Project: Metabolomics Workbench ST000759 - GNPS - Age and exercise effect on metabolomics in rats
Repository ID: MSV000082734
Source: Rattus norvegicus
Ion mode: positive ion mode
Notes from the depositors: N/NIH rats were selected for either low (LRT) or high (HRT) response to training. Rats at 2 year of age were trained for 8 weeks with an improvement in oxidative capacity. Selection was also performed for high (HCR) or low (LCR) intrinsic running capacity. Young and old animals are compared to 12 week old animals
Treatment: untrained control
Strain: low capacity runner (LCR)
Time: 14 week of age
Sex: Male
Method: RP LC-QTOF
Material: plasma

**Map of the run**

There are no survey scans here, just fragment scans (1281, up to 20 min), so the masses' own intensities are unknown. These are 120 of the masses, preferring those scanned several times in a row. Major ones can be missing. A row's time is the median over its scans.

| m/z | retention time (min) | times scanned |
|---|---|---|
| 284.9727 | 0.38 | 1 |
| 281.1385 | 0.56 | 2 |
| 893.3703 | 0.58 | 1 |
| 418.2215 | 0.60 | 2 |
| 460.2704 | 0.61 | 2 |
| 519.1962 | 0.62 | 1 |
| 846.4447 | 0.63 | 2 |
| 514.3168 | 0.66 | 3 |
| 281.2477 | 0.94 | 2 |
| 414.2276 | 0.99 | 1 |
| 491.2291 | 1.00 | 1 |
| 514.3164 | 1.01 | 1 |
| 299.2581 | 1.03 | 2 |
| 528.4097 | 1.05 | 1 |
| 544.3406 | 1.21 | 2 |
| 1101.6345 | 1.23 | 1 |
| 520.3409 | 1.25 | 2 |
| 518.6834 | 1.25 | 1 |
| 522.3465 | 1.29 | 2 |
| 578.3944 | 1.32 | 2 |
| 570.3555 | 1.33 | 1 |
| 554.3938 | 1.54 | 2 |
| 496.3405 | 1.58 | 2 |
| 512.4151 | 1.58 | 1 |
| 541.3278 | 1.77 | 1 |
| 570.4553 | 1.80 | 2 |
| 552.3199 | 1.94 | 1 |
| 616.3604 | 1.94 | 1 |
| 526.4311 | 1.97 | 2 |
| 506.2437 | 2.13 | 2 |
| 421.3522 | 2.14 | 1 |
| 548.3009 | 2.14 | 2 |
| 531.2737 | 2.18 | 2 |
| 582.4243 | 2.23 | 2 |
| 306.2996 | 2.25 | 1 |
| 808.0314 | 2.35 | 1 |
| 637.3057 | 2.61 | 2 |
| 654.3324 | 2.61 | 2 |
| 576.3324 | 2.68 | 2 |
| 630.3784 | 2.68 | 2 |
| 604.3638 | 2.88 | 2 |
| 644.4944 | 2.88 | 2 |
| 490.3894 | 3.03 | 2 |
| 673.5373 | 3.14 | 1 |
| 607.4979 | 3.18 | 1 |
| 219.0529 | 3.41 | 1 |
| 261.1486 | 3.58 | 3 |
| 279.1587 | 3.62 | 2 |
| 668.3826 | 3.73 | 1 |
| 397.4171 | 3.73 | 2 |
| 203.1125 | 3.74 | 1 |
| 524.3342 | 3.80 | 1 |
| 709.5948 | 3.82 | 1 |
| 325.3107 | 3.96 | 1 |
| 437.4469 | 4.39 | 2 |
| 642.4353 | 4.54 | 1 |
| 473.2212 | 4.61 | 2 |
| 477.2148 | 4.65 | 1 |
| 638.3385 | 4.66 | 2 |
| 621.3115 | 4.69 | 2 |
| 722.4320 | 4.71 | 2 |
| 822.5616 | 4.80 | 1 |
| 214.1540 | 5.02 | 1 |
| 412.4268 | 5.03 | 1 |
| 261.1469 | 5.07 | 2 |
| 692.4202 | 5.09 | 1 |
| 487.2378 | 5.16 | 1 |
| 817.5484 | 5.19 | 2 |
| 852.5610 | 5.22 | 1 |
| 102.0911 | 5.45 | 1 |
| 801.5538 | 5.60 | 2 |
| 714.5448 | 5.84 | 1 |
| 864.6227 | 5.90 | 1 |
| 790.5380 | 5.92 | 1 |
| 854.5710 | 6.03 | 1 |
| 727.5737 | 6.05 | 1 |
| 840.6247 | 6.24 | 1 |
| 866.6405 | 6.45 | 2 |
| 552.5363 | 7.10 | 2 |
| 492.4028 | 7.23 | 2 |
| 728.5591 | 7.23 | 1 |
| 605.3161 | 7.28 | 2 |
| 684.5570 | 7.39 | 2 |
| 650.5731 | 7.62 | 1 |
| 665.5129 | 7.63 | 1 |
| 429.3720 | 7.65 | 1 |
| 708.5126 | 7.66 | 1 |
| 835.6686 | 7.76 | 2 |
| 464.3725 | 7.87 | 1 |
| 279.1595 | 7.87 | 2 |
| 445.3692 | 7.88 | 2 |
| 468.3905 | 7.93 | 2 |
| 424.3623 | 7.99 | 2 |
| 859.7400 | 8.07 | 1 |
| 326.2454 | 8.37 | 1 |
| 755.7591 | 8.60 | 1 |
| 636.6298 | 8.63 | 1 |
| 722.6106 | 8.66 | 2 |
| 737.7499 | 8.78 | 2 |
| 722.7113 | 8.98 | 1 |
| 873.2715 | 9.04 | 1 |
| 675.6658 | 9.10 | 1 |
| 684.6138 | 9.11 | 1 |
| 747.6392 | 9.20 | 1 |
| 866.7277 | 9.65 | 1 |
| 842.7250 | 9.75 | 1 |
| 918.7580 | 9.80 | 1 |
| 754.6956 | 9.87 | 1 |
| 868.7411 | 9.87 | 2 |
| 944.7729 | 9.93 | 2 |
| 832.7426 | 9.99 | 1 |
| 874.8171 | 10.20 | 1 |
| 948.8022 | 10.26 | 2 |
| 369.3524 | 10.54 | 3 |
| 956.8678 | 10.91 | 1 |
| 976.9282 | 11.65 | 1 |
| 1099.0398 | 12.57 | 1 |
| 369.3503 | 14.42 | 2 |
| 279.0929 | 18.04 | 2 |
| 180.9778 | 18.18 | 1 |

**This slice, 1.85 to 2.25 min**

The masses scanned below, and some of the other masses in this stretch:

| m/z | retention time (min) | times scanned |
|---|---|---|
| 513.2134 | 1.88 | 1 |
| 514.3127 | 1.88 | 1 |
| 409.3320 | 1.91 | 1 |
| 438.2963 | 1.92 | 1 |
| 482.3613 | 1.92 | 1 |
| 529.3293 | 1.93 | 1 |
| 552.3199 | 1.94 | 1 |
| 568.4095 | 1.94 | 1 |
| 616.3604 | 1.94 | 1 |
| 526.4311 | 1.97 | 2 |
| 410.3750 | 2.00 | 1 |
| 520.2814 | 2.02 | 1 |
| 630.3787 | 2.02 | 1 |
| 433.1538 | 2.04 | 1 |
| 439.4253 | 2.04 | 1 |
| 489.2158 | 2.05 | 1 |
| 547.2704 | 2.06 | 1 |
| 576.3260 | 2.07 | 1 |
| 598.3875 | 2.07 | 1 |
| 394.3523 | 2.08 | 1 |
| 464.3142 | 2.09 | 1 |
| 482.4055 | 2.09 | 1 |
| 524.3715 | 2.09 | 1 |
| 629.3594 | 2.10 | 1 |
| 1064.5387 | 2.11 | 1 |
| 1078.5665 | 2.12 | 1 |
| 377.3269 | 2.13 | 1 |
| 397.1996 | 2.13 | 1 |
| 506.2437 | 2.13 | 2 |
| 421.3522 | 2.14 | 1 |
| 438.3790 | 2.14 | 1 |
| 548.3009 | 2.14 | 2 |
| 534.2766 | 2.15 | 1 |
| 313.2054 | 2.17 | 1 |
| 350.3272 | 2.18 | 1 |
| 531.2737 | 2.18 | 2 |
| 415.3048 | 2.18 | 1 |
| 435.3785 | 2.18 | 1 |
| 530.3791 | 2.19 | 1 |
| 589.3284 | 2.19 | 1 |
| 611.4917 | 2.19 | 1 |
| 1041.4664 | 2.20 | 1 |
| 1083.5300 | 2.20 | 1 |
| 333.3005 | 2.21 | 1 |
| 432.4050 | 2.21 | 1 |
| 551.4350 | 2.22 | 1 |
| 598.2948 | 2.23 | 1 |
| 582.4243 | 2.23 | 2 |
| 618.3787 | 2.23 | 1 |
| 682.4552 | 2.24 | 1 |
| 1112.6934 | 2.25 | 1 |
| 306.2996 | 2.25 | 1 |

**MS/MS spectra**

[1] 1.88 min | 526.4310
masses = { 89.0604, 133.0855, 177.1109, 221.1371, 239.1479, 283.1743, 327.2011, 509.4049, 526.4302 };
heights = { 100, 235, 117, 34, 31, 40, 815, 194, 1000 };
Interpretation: Ion C27H60NO8+, likely [M+NH4]+ of C27H56O8; structure open. Estimated probability 0.92. Class: Organooxygen compounds.
Peaks: 283.1743: C12H27O7+; 327.2011: C14H31O8+; 509.4049: C27H57O8+ (loss of NH3); 526.4302: C27H60NO8+ precursor

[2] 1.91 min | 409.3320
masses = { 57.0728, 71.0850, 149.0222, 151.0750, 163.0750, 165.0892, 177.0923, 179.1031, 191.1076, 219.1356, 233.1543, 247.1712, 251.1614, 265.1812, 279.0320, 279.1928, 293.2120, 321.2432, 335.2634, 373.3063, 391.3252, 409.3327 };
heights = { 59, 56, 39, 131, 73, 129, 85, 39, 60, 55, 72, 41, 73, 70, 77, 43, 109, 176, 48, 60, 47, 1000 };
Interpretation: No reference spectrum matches. No formula scored well. Low-mass fragments fit 71.0850 C5H11+.

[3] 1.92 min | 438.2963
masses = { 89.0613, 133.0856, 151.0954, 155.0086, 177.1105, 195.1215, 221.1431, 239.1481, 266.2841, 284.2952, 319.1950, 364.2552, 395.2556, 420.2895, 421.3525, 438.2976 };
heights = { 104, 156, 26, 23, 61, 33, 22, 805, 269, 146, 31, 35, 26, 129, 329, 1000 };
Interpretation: Ion formula probably C21H45NO6P+.

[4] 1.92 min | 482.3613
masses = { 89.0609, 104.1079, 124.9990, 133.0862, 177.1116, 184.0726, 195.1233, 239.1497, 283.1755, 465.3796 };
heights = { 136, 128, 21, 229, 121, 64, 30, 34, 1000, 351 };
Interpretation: Ion formula probably C24H53NO6P+.

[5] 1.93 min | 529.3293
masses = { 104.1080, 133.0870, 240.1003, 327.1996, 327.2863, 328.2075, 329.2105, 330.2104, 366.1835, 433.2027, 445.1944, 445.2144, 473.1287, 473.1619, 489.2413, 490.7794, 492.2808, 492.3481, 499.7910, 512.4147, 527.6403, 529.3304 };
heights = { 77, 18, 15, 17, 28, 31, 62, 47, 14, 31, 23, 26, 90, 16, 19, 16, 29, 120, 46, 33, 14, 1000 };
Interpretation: Ion formula probably C26H51NaO7P+. Another ion of the same compound would help confirm this.

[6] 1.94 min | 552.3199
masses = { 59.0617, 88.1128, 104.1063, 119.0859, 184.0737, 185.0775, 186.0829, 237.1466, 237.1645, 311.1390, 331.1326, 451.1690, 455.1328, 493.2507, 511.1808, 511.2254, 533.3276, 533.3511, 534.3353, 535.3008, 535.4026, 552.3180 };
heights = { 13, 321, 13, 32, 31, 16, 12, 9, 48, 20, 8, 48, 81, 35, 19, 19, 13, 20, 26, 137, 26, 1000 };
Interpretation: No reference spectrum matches. No formula scored well. Low-mass fragments fit 119.0859 C9H11+, 88.1128 C5H14N+.

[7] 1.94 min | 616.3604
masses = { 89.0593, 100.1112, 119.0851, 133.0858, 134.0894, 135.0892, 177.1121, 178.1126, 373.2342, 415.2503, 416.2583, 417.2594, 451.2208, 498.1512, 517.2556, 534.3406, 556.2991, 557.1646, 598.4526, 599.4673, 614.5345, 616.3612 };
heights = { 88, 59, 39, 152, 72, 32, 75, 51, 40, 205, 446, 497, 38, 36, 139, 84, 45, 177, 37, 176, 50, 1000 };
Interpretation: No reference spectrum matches. No formula scored well. Low-mass fragments fit 100.1112 C6H14N+, 89.0593 C4H9O2+.

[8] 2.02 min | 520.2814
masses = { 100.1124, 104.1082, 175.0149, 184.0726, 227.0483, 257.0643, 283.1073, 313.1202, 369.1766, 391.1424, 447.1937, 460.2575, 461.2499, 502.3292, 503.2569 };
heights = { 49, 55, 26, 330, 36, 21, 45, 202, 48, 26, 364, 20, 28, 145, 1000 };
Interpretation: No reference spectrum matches. Ranked ion formulas (unconfirmed): C27H42N3O5S+, score 0.15. Losses from the precursor: NH3 to 503.2569. Low-mass fragments fit 104.1082 C5H14NO+.

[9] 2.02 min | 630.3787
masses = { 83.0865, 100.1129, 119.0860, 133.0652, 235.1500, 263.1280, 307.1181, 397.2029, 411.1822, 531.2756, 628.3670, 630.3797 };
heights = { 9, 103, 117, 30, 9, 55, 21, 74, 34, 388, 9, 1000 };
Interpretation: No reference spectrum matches. Ranked ion formulas (unconfirmed): C39H52NO6+, score 0.13. Low-mass fragments fit 119.0860 C9H11+, 100.1129 C6H14N+.

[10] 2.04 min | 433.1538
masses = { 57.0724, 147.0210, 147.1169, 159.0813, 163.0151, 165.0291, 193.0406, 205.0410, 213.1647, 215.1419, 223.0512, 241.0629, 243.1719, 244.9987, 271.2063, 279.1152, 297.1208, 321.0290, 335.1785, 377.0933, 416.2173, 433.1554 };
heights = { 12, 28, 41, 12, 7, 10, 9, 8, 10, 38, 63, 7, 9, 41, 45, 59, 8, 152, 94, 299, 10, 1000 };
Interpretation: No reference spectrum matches. No formula scored well. Losses from the precursor: C4H8 to 377.0933, H3PO4 to 335.1785. Low-mass fragments fit 147.1169 C11H15+.

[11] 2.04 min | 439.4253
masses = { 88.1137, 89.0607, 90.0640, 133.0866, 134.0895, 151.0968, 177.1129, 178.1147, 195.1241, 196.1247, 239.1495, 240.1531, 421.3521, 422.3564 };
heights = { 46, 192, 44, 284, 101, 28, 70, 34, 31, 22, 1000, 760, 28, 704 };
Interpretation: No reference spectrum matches. No formula scored well. Low-mass fragments fit 133.0866 C6H13O3+, 89.0607 C4H9O2+.

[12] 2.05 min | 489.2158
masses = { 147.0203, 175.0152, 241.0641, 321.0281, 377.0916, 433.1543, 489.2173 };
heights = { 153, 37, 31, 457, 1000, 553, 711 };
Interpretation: Ion formula probably C23H39O7P2+. Another ion of the same compound would help confirm this. Estimated probability 0.79.
Peaks: 147.0203: C5H8O3P+; 321.0281: C11H15O7P2+; 377.0916: C15H23O7P2+; 433.1543: C19H31O7P2+ (loss of C4H8); 489.2173: C23H39O7P2+ precursor

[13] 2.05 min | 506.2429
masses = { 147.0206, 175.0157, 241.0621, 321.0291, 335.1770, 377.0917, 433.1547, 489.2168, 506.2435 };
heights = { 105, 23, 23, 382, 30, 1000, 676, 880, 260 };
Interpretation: Ion C23H42NO7P2+, likely [M+NH4]+ of C23H38O7P2; structure open. Estimated probability 0.81.
Peaks: 147.0206: C5H8O3P+; 321.0291: C11H15O7P2+; 377.0917: C15H23O7P2+; 433.1547: C19H31O7P2+ (loss of C4H11N); 489.2168: C23H39O7P2+ (loss of NH3); 506.2435: C23H42NO7P2+ precursor
Structure candidates for C23H38O7P2 [M+NH4]+, most likely first: 0.18 CC(C)(C)c1cc(C(C)(C)C)c(OP2OCC3(CO2)COP(=O)(O)OC3)c(C(C)(C)C)c1 (in silico); 0.82 not listed

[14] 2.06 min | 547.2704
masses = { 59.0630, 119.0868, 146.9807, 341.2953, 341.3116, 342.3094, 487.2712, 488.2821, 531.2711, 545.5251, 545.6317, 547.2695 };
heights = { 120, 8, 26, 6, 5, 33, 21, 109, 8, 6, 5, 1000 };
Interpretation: Ion formula probably C25H45N2O7P2+. Another ion of the same compound would help confirm this.

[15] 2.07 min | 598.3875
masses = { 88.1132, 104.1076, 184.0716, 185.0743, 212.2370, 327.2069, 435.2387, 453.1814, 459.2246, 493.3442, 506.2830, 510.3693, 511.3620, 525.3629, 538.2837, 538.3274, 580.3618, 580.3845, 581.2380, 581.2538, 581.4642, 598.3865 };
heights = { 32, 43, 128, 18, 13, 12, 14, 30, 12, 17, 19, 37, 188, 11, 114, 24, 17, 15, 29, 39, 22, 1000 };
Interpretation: lysophosphatidylcholine; LPC 24:5; C32H56NO7P; [M+H]+.
Peaks: 88.1132: C5H14N+; 104.1076: C5H14NO+; 212.2370: C14H30N+; 327.2069: C18H32O3P+; 493.3442: C29H50O4P+; 510.3693: C29H53NO4P+ (loss of C3H4O3); 538.3274: C29H49NO6P+ (loss of C3H8O); 598.3865: C32H57NO7P+ precursor

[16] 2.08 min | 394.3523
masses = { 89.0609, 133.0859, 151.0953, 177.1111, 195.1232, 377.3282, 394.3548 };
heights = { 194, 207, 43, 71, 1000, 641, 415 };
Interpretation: Ion C21H48NO5+, likely [M+NH4]+ of C21H44O5; structure open. Estimated probability 0.95. Class: Organooxygen compounds.
Peaks: 195.1232: C8H19O5+; 377.3282: C21H45O5+ (loss of NH3); 394.3548: C21H48NO5+ precursor
Structure candidates for C21H44O5 [M+NH4]+, most likely first: 0.26 2-[2-[2-(2-tridecoxyethoxy)ethoxy]ethoxy]ethanol, CCCCCCCCCCCCCOCCOCCOCCOCCO; 0.03 2-[2-[2-[2-(11-methyldodecoxy)ethoxy]ethoxy]ethoxy]ethanol, CC(C)CCCCCCCCCCOCCOCCOCCOCCO; 0.71 not listed

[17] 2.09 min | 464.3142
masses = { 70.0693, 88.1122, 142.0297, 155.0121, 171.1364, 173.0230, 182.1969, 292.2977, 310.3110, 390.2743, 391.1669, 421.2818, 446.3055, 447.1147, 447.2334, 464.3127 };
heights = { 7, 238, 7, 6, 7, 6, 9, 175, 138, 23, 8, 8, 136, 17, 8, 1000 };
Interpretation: [M+H]+ of LPE O-18:2, C23H46NO6P. Estimated probability 0.90.
Peaks: 88.1122: C5H14N+; 310.3110: C20H40NO+; 390.2743: C20H41NO4P+ (loss of C3H6O2); 446.3055: C23H45NO5P+ (loss of H2O); 464.3127: C23H47NO6P+ precursor

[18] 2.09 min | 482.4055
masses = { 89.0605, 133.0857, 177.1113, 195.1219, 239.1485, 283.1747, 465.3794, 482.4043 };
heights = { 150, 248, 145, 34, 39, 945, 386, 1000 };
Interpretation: Ion C25H56NO7+, likely [M+NH4]+ of C25H52O7; structure open. Estimated probability 0.94. Class: Organooxygen compounds.
Peaks: 239.1485: C10H23O6+; 283.1747: C12H27O7+; 465.3794: C25H53O7+ (loss of NH3); 482.4043: C25H56NO7+ precursor
Structure candidates for C25H52O7 [M+NH4]+, most likely first: 0.22 CCCCCCCCCCCCCOCCOCCOCCOCCOCCOCCO; 0.10 CCCCCCCCCCCC(C)OCCOCCOCCOCCOCCOCCO (in silico); 0.68 not listed

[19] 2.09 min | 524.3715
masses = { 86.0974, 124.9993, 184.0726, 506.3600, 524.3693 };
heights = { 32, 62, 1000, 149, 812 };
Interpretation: Lipid LPC 18:0 (C26H54NO7P, [M+H]+), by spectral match. Belongs to lysophosphatidylcholine.
Peaks: 86.0974: C5H12N+; 184.0726: C5H15NO4P+; 506.3600: C26H53NO6P+ (loss of H2O); 524.3693: C26H55NO7P+ precursor

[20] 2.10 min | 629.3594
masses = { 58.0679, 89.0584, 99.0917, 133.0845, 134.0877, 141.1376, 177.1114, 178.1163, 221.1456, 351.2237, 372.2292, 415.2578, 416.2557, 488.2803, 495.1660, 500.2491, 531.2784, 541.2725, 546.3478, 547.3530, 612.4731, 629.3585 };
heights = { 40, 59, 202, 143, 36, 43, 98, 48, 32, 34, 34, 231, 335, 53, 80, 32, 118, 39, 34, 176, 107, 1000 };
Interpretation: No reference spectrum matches. No formula scored well. Low-mass fragments fit 141.1376 C8H17N2+, 99.0917 C5H11N2+.

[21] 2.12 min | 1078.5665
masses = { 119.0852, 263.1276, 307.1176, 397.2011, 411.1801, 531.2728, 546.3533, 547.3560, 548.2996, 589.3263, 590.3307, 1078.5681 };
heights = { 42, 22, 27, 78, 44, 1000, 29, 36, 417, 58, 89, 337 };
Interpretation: Ion formula probably C66H80NO12+. Another ion of the same compound would help confirm this. Much of the strong signal is not assigned to this ion.

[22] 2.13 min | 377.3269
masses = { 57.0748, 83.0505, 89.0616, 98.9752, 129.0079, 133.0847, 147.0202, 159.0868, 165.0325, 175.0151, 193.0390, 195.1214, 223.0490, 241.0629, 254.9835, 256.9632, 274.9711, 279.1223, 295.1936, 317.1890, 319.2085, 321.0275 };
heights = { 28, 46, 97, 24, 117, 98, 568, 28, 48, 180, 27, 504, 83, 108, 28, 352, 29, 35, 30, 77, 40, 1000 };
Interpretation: Elutes with scan 16, and the two masses fit one molecule, C21H44O5, as [M+NH4]+ there and [M+H]+ here. That would make the ion C21H45O5+.

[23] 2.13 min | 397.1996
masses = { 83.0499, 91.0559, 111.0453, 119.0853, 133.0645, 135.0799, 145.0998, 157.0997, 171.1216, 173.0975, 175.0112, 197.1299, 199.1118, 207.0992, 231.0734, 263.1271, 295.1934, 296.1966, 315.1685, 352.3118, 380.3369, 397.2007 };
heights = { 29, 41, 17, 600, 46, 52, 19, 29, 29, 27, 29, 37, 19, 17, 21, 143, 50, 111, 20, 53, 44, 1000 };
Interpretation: Ion formula probably C24H29O5+. Estimated probability 0.66.
Peaks: 83.0499: C5H7O+; 119.0853: C9H11+; 133.0645: C9H9O+; 135.0799: C9H11O+; 173.0975: C12H13O+; 263.1271: C15H19O4+; 397.2007: C24H29O5+ precursor
Structure candidates for C24H30O6 [M+H-H2O]+, most likely first: 0.17 Dimethyldibenzylidene sorbitol, Cc1ccc(C2OC3COC(c4ccc(C)c(C)c4)OC3C(C(O)CO)O2)cc1C; 0.83 not listed

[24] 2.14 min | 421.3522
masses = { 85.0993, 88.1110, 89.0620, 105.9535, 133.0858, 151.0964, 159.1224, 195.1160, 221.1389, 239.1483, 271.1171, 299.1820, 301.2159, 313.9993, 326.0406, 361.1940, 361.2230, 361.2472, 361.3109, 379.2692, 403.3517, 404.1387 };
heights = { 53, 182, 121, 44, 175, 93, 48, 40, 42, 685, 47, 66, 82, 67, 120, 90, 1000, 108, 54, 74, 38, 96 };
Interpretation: Ion formula probably C23H49O6+. A better scan would help confirm this.

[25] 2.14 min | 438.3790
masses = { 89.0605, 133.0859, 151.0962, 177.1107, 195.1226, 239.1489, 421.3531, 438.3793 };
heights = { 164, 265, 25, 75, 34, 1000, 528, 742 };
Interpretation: Ion C23H52NO6+, likely [M+NH4]+ of C23H48O6; structure open. Estimated probability 0.98. Class: Organooxygen compounds.
Peaks: 239.1489: C10H23O6+; 421.3531: C23H49O6+ (loss of NH3); 438.3793: C23H52NO6+ precursor
Structure candidates for C23H48O6 [M+NH4]+, most likely first: 0.20 2-[2-[2-[2-(2-tridecoxyethoxy)ethoxy]ethoxy]ethoxy]ethanol, CCCCCCCCCCCCCOCCOCCOCCOCCOCCO; 0.08 CCCCCCCCCCCC(C)OCCOCCOCCOCCOCCO (in silico); 0.03 CC(C)CC(C)CCCC(C)CCOCCOCCOCCOCCOCCO; 0.69 not listed

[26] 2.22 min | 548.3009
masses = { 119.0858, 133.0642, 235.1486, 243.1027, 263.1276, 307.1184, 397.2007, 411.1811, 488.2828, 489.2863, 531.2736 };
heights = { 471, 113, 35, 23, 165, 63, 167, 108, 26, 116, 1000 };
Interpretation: Ion C33H42NO6+, likely [M+NH4]+ of C33H38O6; structure open. Estimated probability 0.90.
Peaks: 119.0858: C9H11+; 133.0642: C9H9O+; 263.1276: C15H19O4+; 307.1184: C16H19O6+; 397.2007: C24H29O5+; 411.1811: C24H27O6+; 489.2863: C31H39NO4+•; 531.2736: C33H39O6+ (loss of NH3)

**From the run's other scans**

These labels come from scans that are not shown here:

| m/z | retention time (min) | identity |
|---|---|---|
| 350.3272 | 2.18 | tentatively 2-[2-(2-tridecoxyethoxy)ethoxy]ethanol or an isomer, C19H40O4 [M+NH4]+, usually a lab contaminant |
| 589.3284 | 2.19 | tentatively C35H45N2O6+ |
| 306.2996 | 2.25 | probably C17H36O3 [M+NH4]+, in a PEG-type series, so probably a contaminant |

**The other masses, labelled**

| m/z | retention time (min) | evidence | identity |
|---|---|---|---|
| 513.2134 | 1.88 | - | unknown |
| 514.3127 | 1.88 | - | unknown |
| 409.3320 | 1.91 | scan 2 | unknown |
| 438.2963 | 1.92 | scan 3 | tentatively C21H45NO6P+ |
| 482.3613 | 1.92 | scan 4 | tentatively C24H53NO6P+ |
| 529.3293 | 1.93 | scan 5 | tentatively C26H51NaO7P+ |
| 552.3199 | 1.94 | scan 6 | unknown |
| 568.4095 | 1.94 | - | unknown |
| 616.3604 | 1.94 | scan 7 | unknown |
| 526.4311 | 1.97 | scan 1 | probably C27H56O8 [M+NH4]+, in a PEG-type series, so probably a contaminant |
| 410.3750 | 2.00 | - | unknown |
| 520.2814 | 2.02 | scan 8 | unknown |
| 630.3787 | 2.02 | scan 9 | unknown |
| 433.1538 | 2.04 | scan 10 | unknown |
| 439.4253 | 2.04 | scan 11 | unknown |
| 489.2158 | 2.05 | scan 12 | tentatively C23H39O7P2+ |
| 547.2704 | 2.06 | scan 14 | tentatively C25H45N2O7P2+ |
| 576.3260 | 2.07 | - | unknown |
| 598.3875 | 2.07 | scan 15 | LPC 24:5, C32H56NO7P [M+H]+ |
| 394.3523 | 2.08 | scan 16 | probably C21H44O5 [M+NH4]+, in a PEG-type series, so probably a contaminant |
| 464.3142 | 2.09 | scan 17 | LPE O-18:2, C23H46NO6P [M+H]+ |
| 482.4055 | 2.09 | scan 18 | probably C25H52O7 [M+NH4]+, in a PEG-type series, so probably a contaminant |
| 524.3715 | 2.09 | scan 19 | putatively LPC 18:0, C26H54NO7P [M+H]+ |
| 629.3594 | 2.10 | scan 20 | unknown |
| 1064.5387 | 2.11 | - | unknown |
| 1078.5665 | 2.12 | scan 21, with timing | probably [2M+NH4]+ of the molecule that gives 548.3009 (C33H38O6) |
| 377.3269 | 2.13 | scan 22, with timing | probably [M+H]+ of the molecule that gives 394.3523 (C21H44O5), in a PEG-type series, so probably a contaminant |
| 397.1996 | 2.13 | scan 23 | tentatively C24H29O5+ |
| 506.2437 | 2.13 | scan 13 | probably C23H38O7P2 [M+NH4]+ |
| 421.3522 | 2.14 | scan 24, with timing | probably [M+H]+ of the molecule that gives 438.3790 (C23H48O6), in a PEG-type series, so probably a contaminant |
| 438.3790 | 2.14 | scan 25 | probably C23H48O6 [M+NH4]+, in a PEG-type series, so probably a contaminant |
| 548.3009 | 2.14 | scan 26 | probably C33H38O6 [M+NH4]+ |
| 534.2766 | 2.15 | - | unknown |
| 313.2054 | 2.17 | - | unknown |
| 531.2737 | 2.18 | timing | probably [M+H]+ of the molecule that gives 548.3009 (C33H38O6) |
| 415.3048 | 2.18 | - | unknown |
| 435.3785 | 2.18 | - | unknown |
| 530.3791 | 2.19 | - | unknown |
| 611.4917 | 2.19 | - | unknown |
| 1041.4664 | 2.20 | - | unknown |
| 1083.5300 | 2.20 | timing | probably [2M+Na]+ of the molecule that gives 548.3009 (C33H38O6) |
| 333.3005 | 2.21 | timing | probably [M+H]+ of the molecule that gives 350.3272 (tentatively 2-[2-(2-tridecoxyethoxy)ethoxy]ethanol or an isomer), usually a lab contaminant |
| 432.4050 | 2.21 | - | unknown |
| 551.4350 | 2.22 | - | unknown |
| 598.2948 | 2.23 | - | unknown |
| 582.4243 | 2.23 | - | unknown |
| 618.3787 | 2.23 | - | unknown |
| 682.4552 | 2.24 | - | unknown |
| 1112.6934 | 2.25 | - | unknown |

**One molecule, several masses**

- At 2.08 min, 2 masses probably come from one molecule, C21H44O5, in a PEG-type series, so probably a contaminant: 394.3523 [M+NH4]+ and 377.3269 [M+H]+.
- At 2.14 min, 2 masses probably come from one molecule, C23H48O6, in a PEG-type series, so probably a contaminant: 438.3790 [M+NH4]+ and 421.3522 [M+H]+.
- At 2.14 min, 4 masses probably come from one molecule, C33H38O6: 548.3009 [M+NH4]+, 531.2737 [M+H]+, 1083.5300 [2M+Na]+ and 1078.5665 [2M+NH4]+.
- At 2.18 min, 2 masses probably come from one molecule, tentatively 2-[2-(2-tridecoxyethoxy)ethoxy]ethanol or an isomer (C19H40O4), usually a lab contaminant: 350.3272 [M+NH4]+ and 333.3005 [M+H]+.